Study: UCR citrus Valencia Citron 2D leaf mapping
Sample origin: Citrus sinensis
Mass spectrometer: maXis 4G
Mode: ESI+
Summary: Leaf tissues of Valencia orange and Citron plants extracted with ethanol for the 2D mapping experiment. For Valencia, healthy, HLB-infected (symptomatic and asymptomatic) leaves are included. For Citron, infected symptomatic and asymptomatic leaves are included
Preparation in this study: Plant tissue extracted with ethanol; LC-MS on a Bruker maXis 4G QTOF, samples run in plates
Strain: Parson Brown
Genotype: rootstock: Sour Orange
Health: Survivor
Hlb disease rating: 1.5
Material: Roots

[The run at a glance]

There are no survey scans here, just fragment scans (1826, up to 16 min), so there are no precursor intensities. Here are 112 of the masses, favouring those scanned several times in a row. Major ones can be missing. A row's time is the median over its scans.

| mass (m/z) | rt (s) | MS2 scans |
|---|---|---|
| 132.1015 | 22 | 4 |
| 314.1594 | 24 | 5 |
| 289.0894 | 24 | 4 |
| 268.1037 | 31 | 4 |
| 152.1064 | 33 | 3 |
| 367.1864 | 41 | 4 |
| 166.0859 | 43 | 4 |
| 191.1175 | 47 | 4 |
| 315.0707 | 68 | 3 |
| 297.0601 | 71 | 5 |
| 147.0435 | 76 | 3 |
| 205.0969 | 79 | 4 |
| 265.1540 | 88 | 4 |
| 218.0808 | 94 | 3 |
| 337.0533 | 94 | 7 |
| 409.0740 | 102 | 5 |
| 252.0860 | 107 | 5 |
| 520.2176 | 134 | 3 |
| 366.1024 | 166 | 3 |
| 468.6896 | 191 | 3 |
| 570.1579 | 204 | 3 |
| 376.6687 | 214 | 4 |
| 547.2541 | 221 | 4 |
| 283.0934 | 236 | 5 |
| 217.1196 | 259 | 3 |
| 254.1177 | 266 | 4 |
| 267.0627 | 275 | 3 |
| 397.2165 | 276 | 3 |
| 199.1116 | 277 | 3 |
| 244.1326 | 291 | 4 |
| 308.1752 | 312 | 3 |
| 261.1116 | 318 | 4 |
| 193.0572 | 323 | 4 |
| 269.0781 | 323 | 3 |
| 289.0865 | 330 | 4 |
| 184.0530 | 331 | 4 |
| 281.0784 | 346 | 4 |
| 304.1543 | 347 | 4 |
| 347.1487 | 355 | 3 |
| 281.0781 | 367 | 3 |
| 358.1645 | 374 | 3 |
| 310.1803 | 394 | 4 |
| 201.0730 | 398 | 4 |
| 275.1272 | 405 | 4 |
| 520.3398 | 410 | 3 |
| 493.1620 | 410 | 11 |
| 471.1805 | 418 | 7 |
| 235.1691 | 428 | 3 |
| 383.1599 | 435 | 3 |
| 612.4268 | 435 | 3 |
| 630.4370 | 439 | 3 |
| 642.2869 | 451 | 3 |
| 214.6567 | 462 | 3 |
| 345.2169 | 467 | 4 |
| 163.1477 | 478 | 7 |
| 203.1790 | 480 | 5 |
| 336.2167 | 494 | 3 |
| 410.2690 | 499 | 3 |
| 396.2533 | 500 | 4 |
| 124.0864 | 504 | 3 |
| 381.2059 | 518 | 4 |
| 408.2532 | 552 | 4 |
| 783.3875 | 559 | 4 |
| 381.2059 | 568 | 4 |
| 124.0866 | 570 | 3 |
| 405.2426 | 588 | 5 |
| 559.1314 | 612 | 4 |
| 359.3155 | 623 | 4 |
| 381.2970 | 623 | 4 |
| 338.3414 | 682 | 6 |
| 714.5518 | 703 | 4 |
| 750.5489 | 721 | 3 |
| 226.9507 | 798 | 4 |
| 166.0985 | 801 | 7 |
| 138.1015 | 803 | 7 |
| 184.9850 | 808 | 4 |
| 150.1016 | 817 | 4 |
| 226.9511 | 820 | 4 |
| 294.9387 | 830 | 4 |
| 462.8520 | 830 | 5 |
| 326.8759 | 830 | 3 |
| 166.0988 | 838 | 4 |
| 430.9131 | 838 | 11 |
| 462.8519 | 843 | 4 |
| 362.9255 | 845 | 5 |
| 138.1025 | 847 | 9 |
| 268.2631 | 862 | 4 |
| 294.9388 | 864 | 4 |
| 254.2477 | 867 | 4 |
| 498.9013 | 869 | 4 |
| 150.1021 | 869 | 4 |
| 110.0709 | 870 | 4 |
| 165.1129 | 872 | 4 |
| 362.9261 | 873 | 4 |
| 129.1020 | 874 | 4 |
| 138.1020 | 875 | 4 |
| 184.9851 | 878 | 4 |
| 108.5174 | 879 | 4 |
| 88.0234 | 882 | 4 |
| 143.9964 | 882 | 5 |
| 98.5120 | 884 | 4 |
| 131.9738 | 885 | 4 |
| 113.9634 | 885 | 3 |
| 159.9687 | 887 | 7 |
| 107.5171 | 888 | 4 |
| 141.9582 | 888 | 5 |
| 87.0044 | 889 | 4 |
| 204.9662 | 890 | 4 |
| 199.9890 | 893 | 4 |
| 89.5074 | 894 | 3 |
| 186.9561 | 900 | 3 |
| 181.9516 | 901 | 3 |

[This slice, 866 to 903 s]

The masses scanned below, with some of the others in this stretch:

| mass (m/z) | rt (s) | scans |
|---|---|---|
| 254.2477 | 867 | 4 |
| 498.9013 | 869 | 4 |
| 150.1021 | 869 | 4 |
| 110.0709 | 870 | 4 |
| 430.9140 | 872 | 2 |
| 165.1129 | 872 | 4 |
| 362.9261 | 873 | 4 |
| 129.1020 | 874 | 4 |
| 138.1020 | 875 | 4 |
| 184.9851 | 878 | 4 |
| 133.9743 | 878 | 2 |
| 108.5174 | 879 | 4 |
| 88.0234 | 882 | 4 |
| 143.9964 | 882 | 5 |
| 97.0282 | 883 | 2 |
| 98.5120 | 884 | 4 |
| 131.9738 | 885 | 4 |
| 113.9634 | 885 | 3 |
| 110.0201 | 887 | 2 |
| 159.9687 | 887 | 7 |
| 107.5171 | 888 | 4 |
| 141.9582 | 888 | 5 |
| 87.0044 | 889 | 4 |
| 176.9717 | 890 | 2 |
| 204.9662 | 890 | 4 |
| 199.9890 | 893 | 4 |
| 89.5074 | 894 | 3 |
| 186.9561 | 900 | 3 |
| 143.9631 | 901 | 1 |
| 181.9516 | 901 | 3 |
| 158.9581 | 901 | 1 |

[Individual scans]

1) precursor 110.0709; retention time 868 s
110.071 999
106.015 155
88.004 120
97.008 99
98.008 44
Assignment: The ion is C5H8N3+. A better scan would help confirm this.

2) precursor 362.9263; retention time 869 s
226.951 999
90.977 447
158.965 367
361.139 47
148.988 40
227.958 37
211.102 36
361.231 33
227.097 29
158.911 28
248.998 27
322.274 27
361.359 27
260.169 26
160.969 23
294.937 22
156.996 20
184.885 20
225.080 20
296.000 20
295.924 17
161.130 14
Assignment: Likely salt cluster ion.

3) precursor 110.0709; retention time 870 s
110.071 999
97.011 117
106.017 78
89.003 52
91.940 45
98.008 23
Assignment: Best ion formula, uncertain: C5H8N3+.

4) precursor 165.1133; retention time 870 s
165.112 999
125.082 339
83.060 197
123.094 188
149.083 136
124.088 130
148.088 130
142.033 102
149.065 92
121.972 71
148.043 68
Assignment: Best ion formula, uncertain: C8H13N4+.
Fragment ions: 165.112 precursor; 149.083 C7H9N4+ (loss of CH4); 148.088 C8H10N3+ (loss of NH3); 125.082 C5H9N4+ (loss of C3H4); 83.060 C4H7N2+ (loss of C4H6N2)

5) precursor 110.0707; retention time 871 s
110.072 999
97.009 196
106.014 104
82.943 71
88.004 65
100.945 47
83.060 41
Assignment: The ion is C5H8N3+. A better scan would help confirm this.

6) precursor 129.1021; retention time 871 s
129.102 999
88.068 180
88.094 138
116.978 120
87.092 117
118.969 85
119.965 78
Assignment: The ion is C6H13N2O+. A better scan would help confirm this.

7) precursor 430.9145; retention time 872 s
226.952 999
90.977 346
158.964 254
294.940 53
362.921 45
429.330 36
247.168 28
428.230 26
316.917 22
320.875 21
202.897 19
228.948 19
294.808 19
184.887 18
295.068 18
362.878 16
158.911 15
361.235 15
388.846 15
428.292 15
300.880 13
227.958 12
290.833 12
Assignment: Likely salt cluster ion.

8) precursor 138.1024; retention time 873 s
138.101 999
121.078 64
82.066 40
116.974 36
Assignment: Likely formula C7H11N3 ([M+H]+, ion C7H12N3+).

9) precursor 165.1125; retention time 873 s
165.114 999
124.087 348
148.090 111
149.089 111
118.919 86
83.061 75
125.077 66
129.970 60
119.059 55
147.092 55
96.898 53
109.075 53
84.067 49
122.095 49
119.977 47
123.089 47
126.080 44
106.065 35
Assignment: The ion is C8H13N4+. A better scan would help confirm this.

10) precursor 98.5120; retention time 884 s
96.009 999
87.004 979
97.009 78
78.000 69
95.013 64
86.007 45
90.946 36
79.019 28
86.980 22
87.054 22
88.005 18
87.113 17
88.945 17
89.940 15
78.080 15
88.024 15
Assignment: Formula: undetermined. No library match.

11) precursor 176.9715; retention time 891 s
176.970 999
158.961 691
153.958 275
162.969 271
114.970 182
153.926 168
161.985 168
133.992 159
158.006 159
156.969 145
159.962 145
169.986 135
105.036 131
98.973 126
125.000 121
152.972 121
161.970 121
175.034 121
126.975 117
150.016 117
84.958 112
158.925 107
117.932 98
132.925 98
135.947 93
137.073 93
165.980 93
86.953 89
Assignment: Best ion formula, uncertain: CH7O6P2+. Much of the strong signal is not assigned to this ion.

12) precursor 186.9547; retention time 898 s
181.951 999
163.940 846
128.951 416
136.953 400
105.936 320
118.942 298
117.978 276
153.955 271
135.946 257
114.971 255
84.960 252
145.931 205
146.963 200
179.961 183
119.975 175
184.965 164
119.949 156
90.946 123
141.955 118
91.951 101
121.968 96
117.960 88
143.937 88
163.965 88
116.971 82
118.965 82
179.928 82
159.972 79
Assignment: Likely inorganic or metal-containing ion.

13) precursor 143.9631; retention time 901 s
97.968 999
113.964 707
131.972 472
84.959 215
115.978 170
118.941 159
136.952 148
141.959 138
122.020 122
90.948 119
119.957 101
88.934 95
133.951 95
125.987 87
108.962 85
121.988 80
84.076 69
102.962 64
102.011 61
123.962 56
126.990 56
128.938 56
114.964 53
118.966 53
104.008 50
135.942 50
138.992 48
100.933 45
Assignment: Likely inorganic or metal-containing ion.

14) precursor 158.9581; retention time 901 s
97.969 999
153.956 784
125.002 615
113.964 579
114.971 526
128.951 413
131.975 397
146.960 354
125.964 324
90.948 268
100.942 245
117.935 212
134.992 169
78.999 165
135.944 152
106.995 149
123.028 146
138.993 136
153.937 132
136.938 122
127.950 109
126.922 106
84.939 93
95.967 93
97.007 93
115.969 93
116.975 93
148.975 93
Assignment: Likely inorganic or metal-containing ion. A better scan would help confirm this.

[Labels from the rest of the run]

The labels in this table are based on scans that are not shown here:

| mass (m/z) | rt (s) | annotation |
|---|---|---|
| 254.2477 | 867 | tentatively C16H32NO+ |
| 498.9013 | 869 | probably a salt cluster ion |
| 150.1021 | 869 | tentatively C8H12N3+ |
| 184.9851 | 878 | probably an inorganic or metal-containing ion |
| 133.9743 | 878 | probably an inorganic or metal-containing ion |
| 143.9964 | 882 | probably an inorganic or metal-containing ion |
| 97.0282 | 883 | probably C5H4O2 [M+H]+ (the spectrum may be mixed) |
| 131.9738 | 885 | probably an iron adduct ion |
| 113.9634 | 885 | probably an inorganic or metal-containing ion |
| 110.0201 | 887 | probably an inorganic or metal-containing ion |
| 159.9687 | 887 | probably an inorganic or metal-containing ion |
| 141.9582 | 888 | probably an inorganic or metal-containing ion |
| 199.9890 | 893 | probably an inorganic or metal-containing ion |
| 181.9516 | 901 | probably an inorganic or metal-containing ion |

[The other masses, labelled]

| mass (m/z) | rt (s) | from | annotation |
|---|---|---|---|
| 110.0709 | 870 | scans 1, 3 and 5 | probably C5H8N3+ |
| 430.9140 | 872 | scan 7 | probably a salt cluster ion |
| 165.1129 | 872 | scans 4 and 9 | tentatively C8H13N4+ |
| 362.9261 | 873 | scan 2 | probably a salt cluster ion |
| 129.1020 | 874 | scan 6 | probably C6H13N2O+ |
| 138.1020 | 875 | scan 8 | probably C7H11N3 [M+H]+ |
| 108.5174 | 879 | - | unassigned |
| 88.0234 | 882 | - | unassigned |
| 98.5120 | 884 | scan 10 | unassigned |
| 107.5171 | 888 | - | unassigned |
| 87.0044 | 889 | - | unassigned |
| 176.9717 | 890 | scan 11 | tentatively CH7O6P2+ (the spectrum may be mixed) |
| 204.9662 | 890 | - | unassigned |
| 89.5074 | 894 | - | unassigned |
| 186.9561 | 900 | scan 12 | probably an inorganic or metal-containing ion |
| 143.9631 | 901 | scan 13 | probably an inorganic or metal-containing ion |
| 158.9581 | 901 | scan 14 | probably an inorganic or metal-containing ion |